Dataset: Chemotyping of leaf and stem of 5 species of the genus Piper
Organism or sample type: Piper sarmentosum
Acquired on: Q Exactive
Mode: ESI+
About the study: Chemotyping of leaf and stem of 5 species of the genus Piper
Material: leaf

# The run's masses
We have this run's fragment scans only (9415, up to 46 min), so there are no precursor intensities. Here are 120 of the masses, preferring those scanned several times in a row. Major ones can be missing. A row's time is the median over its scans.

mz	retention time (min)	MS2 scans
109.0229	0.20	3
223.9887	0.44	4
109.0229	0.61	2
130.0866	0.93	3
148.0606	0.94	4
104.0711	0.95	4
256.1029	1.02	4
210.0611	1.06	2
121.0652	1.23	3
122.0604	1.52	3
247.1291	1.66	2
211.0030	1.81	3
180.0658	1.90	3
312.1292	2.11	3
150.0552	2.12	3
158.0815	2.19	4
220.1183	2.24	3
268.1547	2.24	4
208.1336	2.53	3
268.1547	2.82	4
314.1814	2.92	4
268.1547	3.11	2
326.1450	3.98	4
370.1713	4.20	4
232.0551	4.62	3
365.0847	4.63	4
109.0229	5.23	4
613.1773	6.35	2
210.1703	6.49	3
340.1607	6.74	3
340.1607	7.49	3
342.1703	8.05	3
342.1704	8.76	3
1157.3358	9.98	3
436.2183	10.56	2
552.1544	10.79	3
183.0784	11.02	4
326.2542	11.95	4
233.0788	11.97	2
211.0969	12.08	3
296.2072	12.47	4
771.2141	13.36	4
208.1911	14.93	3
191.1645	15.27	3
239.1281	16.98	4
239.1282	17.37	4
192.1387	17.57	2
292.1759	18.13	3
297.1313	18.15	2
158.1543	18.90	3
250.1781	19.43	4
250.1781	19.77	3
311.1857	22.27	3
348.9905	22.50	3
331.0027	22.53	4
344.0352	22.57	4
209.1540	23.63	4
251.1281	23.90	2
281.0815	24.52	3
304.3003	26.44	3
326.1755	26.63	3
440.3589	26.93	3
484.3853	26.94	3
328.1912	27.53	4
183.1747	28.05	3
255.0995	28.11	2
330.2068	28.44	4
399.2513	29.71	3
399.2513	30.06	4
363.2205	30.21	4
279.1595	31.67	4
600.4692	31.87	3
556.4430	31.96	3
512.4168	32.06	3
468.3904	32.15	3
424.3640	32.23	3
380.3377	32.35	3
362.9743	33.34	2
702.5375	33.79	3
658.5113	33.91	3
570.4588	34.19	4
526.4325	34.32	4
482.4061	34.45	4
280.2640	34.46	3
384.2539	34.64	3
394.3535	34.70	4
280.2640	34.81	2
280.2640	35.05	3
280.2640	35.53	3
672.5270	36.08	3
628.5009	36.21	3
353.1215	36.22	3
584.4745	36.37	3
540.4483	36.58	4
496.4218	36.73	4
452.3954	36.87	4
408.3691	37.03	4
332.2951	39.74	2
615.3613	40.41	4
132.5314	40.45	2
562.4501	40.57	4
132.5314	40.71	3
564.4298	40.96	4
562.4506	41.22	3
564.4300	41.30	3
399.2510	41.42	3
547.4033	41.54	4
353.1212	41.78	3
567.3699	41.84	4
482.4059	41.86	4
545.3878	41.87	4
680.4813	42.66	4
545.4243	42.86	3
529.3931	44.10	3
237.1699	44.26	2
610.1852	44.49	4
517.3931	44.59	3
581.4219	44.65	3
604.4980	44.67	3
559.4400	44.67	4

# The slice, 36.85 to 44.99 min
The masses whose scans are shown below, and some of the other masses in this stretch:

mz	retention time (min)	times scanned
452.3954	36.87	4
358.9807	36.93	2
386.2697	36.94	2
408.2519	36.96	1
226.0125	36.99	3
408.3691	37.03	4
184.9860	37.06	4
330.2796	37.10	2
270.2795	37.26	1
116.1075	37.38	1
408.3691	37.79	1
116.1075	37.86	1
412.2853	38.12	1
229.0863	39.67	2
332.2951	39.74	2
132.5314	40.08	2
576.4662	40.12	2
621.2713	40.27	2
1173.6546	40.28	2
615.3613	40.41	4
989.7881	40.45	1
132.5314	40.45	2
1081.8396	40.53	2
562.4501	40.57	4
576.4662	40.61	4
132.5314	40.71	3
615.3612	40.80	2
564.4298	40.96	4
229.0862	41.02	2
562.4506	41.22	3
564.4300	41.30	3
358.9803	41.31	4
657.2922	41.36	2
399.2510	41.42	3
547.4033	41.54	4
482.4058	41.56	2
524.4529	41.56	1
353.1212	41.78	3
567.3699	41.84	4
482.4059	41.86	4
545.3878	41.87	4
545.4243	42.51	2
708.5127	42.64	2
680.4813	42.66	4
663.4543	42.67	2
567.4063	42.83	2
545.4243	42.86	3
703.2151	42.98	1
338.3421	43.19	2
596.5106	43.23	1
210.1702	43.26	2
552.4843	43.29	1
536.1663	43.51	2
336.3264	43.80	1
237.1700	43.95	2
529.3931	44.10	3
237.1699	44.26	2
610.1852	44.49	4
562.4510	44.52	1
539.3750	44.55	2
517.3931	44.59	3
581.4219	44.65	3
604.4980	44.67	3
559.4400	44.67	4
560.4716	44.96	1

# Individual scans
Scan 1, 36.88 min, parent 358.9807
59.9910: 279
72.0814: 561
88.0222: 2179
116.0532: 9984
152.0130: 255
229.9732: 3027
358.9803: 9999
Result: Reads as aluminium adduct ion (AlC15H8O7S+).

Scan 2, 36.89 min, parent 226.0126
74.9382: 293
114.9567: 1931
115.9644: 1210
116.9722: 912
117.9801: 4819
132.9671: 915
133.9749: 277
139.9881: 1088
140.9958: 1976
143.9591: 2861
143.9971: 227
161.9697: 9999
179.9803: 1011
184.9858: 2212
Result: Likely inorganic or metal-containing ion.

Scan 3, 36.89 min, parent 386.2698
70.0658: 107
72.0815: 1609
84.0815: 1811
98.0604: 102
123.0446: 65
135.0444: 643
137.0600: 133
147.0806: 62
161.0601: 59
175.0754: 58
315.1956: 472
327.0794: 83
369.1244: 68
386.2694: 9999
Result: Tentatively O=C(CCCCCCCCCCC=Cc1ccc2c(c1)OCO2)N1CCCC1 or a related isomer (C24H35NO3, [M+H]+). Class: Benzodioxoles.
Fragment ions:
- m/z 386.2694 C24H36NO3+ (precursor)
- m/z 315.1956 C20H27O3+ (loss of C4H9N)
- m/z 137.0600 C8H9O2+
- m/z 135.0444 C8H7O2+
- m/z 98.0604 C5H8NO+
- m/z 84.0815 C5H10N+
- m/z 72.0815 C4H10N+
- m/z 70.0658 C4H8N+

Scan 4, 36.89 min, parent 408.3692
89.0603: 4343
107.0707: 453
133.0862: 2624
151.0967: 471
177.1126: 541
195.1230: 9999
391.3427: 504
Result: Tentatively 2-[2-[2-(2-tetradecoxyethoxy)ethoxy]ethoxy]ethanol, CCCCCCCCCCCCCCOCCOCCOCCOCCO or a related isomer (C22H46O5, [M+NH4]+). Class: Organooxygen compounds.
Fragment ions:
- m/z 391.3427 C22H47O5+ (loss of NH3)
- m/z 195.1230 C8H19O5+
- m/z 151.0967 C6H15O4+
- m/z 107.0707 C4H11O3+

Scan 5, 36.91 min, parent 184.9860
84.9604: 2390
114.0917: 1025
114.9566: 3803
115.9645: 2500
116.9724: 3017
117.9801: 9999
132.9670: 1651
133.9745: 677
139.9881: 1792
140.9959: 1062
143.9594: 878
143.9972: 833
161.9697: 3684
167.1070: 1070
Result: Likely inorganic or metal-containing ion.

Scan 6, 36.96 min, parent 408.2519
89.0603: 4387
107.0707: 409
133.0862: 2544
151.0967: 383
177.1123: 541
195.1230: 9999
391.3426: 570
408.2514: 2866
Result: Appears at about the same time as scan 3, and the two masses fit one molecule, C24H35NO3, as [M+H]+ there and [M+Na]+ here. That would make the ion C24H35NNaO3+.
Fragment ions:
- m/z 408.2514 C24H35NNaO3+ (precursor)
- m/z 107.0707 C4H11O3+

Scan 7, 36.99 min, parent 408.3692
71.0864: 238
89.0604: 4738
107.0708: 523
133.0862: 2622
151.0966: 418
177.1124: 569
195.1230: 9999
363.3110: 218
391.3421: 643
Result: Ion C22H50NO5+, likely [M+NH4]+ of C22H46O5; structure open. Class: Organooxygen compounds.
Ranked candidates for C22H46O5 [M+NH4]+:
- 2-[2-[2-(2-tetradecoxyethoxy)ethoxy]ethoxy]ethanol, CCCCCCCCCCCCCCOCCOCCOCCOCCO (0.30)
- CCCCCCCCCCCCC(C)OCCOCCOCCOCCO (in silico) (0.03)
- none of these (0.67)
Fragment ions:
- m/z 391.3421 C22H47O5+ (loss of NH3)
- m/z 195.1230 C8H19O5+
- m/z 151.0966 C6H15O4+
- m/z 107.0708 C4H11O3+

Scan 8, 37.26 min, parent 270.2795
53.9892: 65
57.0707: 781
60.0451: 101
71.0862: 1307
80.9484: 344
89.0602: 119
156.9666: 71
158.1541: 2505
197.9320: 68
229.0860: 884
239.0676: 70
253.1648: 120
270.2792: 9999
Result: Ion C17H36NO+, likely [M+H]+ of C17H35NO; structure open.
Ranked candidates for C17H35NO [M+H]+:
- N,N-bis(2-ethylhexyl)formamide, CCCCC(CC)CN(C=O)CC(CC)CCCC (0.28)
- N,N-dioctylformamide, CCCCCCCCN(C=O)CCCCCCCC (0.06)
- N-octylnonanamide, CCCCCCCCNC(=O)CCCCCCCC (0.04)
- none of these (0.62)
Fragment ions:
- m/z 270.2792 C17H36NO+ (precursor)
- m/z 158.1541 C9H20NO+
- m/z 71.0862 C5H11+
- m/z 60.0451 C2H6NO+
- m/z 57.0707 C4H9+

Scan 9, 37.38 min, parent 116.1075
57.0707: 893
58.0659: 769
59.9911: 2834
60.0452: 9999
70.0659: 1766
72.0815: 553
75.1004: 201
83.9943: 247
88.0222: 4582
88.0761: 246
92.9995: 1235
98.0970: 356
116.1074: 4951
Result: Ion formula C6H14NO+; adduct and structure open.
Fragment ions:
- m/z 116.1074 C6H14NO+ (precursor)
- m/z 72.0815 C4H10N+ (loss of C2H4O)
- m/z 70.0659 C4H8N+ (loss of C2H6O)
- m/z 60.0452 C2H6NO+ (loss of C4H8)
- m/z 58.0659 C3H8N+ (loss of C3H6O)
- m/z 57.0707 C4H9+ (loss of C2H5NO)

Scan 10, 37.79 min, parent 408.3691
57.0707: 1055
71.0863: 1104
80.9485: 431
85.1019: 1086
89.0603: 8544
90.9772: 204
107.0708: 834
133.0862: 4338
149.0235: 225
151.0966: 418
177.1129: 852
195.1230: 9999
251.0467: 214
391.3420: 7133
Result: Tentatively 2-[2-[2-(2-tetradecoxyethoxy)ethoxy]ethoxy]ethanol, CCCCCCCCCCCCCCOCCOCCOCCOCCO or a related isomer (C22H46O5, [M+NH4]+). Class: Organooxygen compounds.
Fragment ions:
- m/z 391.3420 C22H47O5+ (loss of NH3)
- m/z 195.1230 C8H19O5+
- m/z 151.0966 C6H15O4+
- m/z 107.0708 C4H11O3+
- m/z 85.1019 C6H13+
- m/z 71.0863 C5H11+
- m/z 57.0707 C4H9+

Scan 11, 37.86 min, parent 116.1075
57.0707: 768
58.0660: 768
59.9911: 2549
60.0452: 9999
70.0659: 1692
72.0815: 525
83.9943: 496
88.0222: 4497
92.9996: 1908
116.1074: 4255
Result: Ion formula C6H14NO+; adduct and structure open.
Fragment ions:
- m/z 116.1074 C6H14NO+ (precursor)
- m/z 72.0815 C4H10N+ (loss of C2H4O)
- m/z 70.0659 C4H8N+ (loss of C2H6O)
- m/z 60.0452 C2H6NO+ (loss of C4H8)
- m/z 58.0660 C3H8N+ (loss of C3H6O)
- m/z 57.0707 C4H9+ (loss of C2H5NO)

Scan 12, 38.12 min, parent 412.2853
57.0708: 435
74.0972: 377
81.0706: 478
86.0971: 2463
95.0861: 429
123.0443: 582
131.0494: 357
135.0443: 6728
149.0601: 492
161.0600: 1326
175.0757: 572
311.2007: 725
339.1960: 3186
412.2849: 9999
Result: [M+H]+ of Brachystamide b (C26H37NO3); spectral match. CC(C)CNC(=O)C=CC=CCCCCCCCCC=Cc1ccc2c(c1)OCO2 Chain, branch and double-bond positions are not determined.
Fragment ions:
- m/z 412.2849 C26H38NO3+ (precursor)
- m/z 339.1960 C22H27O3+ (loss of C4H11N)
- m/z 311.2007 C21H27O2+
- m/z 175.0757 C11H11O2+
- m/z 161.0600 C10H9O2+
- m/z 149.0601 C9H9O2+
- m/z 135.0443 C8H7O2+
- m/z 131.0494 C9H7O+
- m/z 123.0443 C7H7O2+
- m/z 95.0861 C7H11+
- m/z 86.0971 C5H12N+
- m/z 81.0706 C6H9+
- m/z 74.0972 C4H12N+
- m/z 57.0708 C4H9+

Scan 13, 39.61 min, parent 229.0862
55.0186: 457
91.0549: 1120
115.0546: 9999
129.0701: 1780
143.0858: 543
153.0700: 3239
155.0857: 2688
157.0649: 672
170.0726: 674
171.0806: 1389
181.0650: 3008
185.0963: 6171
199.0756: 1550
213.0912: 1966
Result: Ion formula C14H13O3+; adduct and structure open.
Fragment ions:
- m/z 199.0756 C13H11O2+ (loss of CH2O)
- m/z 185.0963 C13H13O+ (loss of CO2)
- m/z 181.0650 C13H9O+ (loss of CH4O2)
- m/z 171.0806 C12H11O+ (loss of C2H2O2)
- m/z 157.0649 C11H9O+ (loss of C3H4O2)
- m/z 155.0857 C12H11+ (loss of C2H2O3)
- m/z 153.0700 C12H9+ (loss of C2H4O3)
- m/z 143.0858 C11H11+ (loss of C3H2O3)
- m/z 129.0701 C10H9+
- m/z 115.0546 C9H7+
- m/z 91.0549 C7H7+
- m/z 55.0186 C3H3O+

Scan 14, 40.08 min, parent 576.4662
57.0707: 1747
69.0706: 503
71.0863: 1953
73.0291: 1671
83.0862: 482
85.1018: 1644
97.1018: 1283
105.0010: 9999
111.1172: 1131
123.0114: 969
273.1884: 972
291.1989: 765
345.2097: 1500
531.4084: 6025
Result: Ion C32H66NO5S+, likely [M+NH4]+ of C32H62O5S; structure open. Class: Carboxylic acids and derivatives.
Ranked candidates for C32H62O5S [M+NH4]+:
- CCCCCCCCCCCCCCOC(=O)CCS(=O)CCC(=O)OCCCCCCCCCCCC (in silico) (0.20)
- none of these (0.80)
Fragment ions:
- m/z 531.4084 C30H59O5S+ (loss of C2H7N)
- m/z 291.1989 C15H31O3S+
- m/z 273.1884 C15H29O2S+
- m/z 123.0114 C3H7O3S+
- m/z 111.1172 C8H15+
- m/z 105.0010 C3H5O2S+
- m/z 97.1018 C7H13+
- m/z 85.1018 C6H13+
- m/z 83.0862 C6H11+
- m/z 73.0291 C3H5O2+
- m/z 71.0863 C5H11+
- m/z 69.0706 C5H9+
- m/z 57.0707 C4H9+

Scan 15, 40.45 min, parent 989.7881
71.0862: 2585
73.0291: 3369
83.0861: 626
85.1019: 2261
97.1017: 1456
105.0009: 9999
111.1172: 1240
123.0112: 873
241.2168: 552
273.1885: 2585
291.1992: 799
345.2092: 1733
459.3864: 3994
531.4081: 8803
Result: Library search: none. No confident formula. Small ions: 111.1172 C8H15+, 97.1017 C7H13+, 83.0861 C6H11+.

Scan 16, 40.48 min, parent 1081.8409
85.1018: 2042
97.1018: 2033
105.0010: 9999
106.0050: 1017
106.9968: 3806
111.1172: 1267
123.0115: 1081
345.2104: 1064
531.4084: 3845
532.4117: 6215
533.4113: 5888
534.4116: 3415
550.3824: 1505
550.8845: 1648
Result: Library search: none. No confident formula. Small ions: 111.1172 C8H15+, 97.1018 C7H13+.

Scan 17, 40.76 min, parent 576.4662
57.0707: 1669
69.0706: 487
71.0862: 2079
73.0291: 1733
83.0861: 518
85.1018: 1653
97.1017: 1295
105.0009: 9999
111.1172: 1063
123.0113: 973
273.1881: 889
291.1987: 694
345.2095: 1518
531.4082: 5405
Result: Ion C32H66NO5S+, likely [M+NH4]+ of C32H62O5S; structure open.
Ranked candidates for C32H62O5S [M+NH4]+:
- CCCCCCCCCCCCCCOC(=O)CCS(=O)CCC(=O)OCCCCCCCCCCCC (in silico) (0.20)
- none of these (0.80)
Fragment ions:
- m/z 531.4082 C30H59O5S+ (loss of C2H7N)
- m/z 291.1987 C15H31O3S+
- m/z 273.1881 C15H29O2S+
- m/z 123.0113 C3H7O3S+
- m/z 111.1172 C8H15+
- m/z 105.0009 C3H5O2S+
- m/z 97.1017 C7H13+
- m/z 85.1018 C6H13+
- m/z 83.0861 C6H11+
- m/z 73.0291 C3H5O2+
- m/z 71.0862 C5H11+
- m/z 69.0706 C5H9+
- m/z 57.0707 C4H9+

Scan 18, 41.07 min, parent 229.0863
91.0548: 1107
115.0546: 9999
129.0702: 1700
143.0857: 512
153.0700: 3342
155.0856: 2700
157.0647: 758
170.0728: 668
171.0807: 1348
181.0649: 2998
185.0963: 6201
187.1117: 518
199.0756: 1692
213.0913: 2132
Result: Ion formula C14H13O3+; adduct and structure open.
Fragment ions:
- m/z 199.0756 C13H11O2+ (loss of CH2O)
- m/z 185.0963 C13H13O+ (loss of CO2)
- m/z 181.0649 C13H9O+ (loss of CH4O2)
- m/z 171.0807 C12H11O+ (loss of C2H2O2)
- m/z 157.0647 C11H9O+ (loss of C3H4O2)
- m/z 155.0856 C12H11+ (loss of C2H2O3)
- m/z 153.0700 C12H9+ (loss of C2H4O3)
- m/z 143.0857 C11H11+ (loss of C3H2O3)
- m/z 129.0702 C10H9+
- m/z 115.0546 C9H7+
- m/z 91.0548 C7H7+

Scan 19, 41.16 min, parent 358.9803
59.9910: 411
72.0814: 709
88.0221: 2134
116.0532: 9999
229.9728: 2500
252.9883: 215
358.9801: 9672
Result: Reads as aluminium adduct ion (AlC15H8O7S+).

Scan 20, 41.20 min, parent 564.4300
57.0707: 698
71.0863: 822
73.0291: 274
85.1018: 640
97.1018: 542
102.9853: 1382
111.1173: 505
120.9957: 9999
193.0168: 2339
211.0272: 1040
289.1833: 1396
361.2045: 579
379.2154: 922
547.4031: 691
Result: Ion formula C30H62NO6S+; adduct and structure open.
Fragment ions:
- m/z 547.4031 C30H59O6S+ (loss of NH3)
- m/z 379.2154 C18H35O6S+
- m/z 289.1833 C15H29O3S+
- m/z 211.0272 C6H11O6S+
- m/z 193.0168 C6H9O5S+
- m/z 120.9957 C3H5O3S+
- m/z 111.1173 C8H15+
- m/z 102.9853 C3H3O2S+
- m/z 97.1018 C7H13+
- m/z 85.1018 C6H13+
- m/z 71.0863 C5H11+
- m/z 57.0707 C4H9+

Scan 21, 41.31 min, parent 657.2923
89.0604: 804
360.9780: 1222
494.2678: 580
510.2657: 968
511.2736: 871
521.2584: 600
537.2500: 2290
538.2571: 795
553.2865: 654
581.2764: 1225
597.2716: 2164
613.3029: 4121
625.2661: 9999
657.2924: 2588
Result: Ion C36H41N4O8+, likely [M+H]+ of C36H40N4O8; structure open. Class: Tetrapyrroles and derivatives.
Fragment ions:
- m/z 657.2924 C36H41N4O8+ (precursor)
- m/z 625.2661 C35H37N4O7+ (loss of CH4O)
- m/z 613.3029 C35H41N4O6+ (loss of CO2)
- m/z 597.2716 C34H37N4O6+ (loss of C2H4O2)
- m/z 581.2764 C34H37N4O5+ (loss of C2H4O3)
- m/z 510.2657 C33H36NO4+

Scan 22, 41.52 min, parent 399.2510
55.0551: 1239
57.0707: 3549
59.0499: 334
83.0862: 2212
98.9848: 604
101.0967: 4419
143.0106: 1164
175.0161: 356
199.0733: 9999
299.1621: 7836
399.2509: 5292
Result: [M+H]+ of C18H39O7P: Tri(butoxyethyl)phosphate, CCCCOCCOP(=O)(OCCOCCCC)OCCOCCCC, or an isomer much like it. Class: Organic phosphoric acids and derivatives.
Ranked candidates for C18H39O7P [M+H]+:
- Tri(butoxyethyl)phosphate, CCCCOCCOP(=O)(OCCOCCCC)OCCOCCCC (0.48)
- none of these (0.52)
Fragment ions:
- m/z 399.2509 C18H40O7P+ (precursor)
- m/z 299.1621 C12H28O6P+
- m/z 199.0733 C6H16O5P+
- m/z 143.0106 C2H8O5P+
- m/z 101.0967 C6H13O+
- m/z 98.9848 H4O4P+
- m/z 83.0862 C6H11+
- m/z 57.0707 C4H9+
- m/z 55.0551 C4H7+

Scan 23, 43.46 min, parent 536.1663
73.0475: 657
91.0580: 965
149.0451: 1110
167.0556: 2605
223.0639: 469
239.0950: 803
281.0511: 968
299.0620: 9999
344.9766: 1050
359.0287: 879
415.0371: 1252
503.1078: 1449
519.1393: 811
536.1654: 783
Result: Likely siloxane background ion.

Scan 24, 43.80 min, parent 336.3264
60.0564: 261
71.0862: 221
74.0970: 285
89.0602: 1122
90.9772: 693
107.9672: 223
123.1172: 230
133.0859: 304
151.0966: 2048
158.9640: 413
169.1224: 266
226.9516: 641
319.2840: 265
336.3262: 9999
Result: Best ion formula, uncertain: C22H42NO+. The call may need more than this one scan.

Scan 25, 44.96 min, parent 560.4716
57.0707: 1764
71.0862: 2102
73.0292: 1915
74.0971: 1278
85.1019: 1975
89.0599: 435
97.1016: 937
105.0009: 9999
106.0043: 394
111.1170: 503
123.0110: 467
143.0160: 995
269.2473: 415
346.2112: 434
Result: Ion C32H66NO4S+, likely [M+NH4]+ of C32H62O4S; structure open. Class: Carboxylic acids and derivatives.
Ranked candidates for C32H62O4S [M+NH4]+:
- dodecyl 3-(3-oxo-3-tetradecoxypropyl)sulfanylpropanoate, CCCCCCCCCCCCCCOC(=O)CCSCCC(=O)OCCCCCCCCCCCC (0.18)
- tridecyl 3-(3-oxo-3-tridecoxypropyl)sulfanylpropanoate, CCCCCCCCCCCCCOC(=O)CCSCCC(=O)OCCCCCCCCCCCCC (0.13)
- CC(C)CCCCCCCCCCOC(=O)CCSCCC(=O)OCCCCCCCCCCC(C)C (0.07)
- none of these (0.62)
Fragment ions:
- m/z 269.2473 C17H33O2+
- m/z 143.0160 C6H7O2S+
- m/z 123.0110 C3H7O3S+
- m/z 111.1170 C8H15+
- m/z 105.0009 C3H5O2S+
- m/z 97.1016 C7H13+
- m/z 85.1019 C6H13+
- m/z 73.0292 C3H5O2+
- m/z 71.0862 C5H11+
- m/z 57.0707 C4H9+

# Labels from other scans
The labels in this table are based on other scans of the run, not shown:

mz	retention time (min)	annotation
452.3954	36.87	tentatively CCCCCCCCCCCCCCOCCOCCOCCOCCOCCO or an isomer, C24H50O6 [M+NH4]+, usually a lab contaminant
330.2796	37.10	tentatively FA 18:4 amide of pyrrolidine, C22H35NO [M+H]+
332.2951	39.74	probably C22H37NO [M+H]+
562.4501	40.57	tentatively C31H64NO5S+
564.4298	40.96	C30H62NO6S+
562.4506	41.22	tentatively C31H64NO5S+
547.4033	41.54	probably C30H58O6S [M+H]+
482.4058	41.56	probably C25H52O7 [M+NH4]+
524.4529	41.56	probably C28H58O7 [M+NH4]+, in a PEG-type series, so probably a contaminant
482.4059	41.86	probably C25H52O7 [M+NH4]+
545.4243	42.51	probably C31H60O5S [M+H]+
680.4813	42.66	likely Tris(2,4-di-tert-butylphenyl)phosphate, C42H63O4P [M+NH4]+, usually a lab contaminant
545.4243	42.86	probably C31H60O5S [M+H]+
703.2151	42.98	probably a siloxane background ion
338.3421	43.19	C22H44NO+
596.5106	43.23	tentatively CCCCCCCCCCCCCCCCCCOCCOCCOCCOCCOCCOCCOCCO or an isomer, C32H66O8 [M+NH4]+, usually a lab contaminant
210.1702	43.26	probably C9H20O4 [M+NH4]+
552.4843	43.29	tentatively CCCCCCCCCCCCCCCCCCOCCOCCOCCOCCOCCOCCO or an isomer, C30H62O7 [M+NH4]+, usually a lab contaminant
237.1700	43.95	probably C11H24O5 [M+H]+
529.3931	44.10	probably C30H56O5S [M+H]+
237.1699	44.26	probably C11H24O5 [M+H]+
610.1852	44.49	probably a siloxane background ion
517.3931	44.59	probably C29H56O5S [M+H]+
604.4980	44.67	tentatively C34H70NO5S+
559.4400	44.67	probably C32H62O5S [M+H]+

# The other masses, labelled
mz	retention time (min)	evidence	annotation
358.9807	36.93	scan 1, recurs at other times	probably an aluminium adduct ion (perhaps background, or a peak's tail)
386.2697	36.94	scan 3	tentatively O=C(CCCCCCCCCCC=Cc1ccc2c(c1)OCO2)N1CCCC1 or an isomer, C24H35NO3 [M+H]+
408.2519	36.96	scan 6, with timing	probably [M+Na]+ of the molecule that gives 386.2697 (tentatively O=C(CCCCCCCCCCC=Cc1ccc2c(c1)OCO2)N1CCCC1 or an isomer)
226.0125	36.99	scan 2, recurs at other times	probably an inorganic or metal-containing ion (perhaps background, or a peak's tail)
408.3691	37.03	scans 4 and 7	tentatively 2-[2-[2-(2-tetradecoxyethoxy)ethoxy]ethoxy]ethanol or an isomer, C22H46O5 [M+NH4]+, usually a lab contaminant
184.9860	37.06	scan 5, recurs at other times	probably an inorganic or metal-containing ion (perhaps background, or a peak's tail)
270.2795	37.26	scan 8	probably C17H35NO [M+H]+
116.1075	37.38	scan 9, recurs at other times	C6H14NO+ (perhaps background, or a peak's tail)
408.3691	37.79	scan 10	tentatively 2-[2-[2-(2-tetradecoxyethoxy)ethoxy]ethoxy]ethanol or an isomer, C22H46O5 [M+NH4]+, usually a lab contaminant
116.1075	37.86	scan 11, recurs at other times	C6H14NO+ (perhaps background, or a peak's tail)
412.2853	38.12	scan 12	putatively Brachystamide b or an isomer, C26H37NO3 [M+H]+
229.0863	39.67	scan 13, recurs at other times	C14H13O3+ (perhaps background, or a peak's tail)
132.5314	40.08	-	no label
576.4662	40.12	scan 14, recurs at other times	probably C32H62O5S [M+NH4]+ (perhaps background, or a peak's tail)
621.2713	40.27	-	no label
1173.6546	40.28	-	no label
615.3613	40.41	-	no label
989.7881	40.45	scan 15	no label
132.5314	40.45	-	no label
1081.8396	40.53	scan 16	no label
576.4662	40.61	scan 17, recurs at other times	probably C32H62O5S [M+NH4]+ (perhaps background, or a peak's tail)
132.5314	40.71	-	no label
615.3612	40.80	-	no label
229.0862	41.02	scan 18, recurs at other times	C14H13O3+ (perhaps background, or a peak's tail)
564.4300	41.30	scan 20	C30H62NO6S+
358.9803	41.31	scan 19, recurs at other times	probably an aluminium adduct ion (perhaps background, or a peak's tail)
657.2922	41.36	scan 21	probably C36H40N4O8 [M+H]+
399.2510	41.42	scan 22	Tri(butoxyethyl)phosphate or an isomer, C18H39O7P [M+H]+, usually a lab contaminant
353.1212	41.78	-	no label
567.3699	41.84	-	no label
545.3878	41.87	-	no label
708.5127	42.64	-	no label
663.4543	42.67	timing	probably [M+H]+ of the molecule that gives 680.4813 (likely Tris(2,4-di-tert-butylphenyl)phosphate), usually a lab contaminant
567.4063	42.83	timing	probably [M+Na]+ of the molecule that gives 545.4243 (C31H60O5S)
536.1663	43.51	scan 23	probably a siloxane background ion
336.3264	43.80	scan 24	tentatively C22H42NO+
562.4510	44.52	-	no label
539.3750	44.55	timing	probably [M+Na]+ of the molecule that gives 517.3931 (C29H56O5S)
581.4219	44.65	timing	probably [M+Na]+ of the molecule that gives 559.4400 (C32H62O5S)
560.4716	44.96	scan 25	probably C32H62O4S [M+NH4]+

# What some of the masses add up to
- At 36.94 min, 2 masses probably come from one molecule, tentatively O=C(CCCCCCCCCCC=Cc1ccc2c(c1)OCO2)N1CCCC1 or an isomer (C24H35NO3): 386.2697 [M+H]+ and 408.2519 [M+Na]+.
- At 42.66 min, 2 masses probably come from one molecule, likely Tris(2,4-di-tert-butylphenyl)phosphate (C42H63O4P), usually a lab contaminant: 680.4813 [M+NH4]+ and 663.4543 [M+H]+.
- At 42.86 min, 2 masses probably come from one molecule, C31H60O5S: 545.4243 [M+H]+ and 567.4063 [M+Na]+.
- At 44.59 min, 2 masses probably come from one molecule, C29H56O5S: 517.3931 [M+H]+ and 539.3750 [M+Na]+.
- At 44.67 min, 2 masses probably come from one molecule, C32H62O5S: 559.4400 [M+H]+ and 581.4219 [M+Na]+.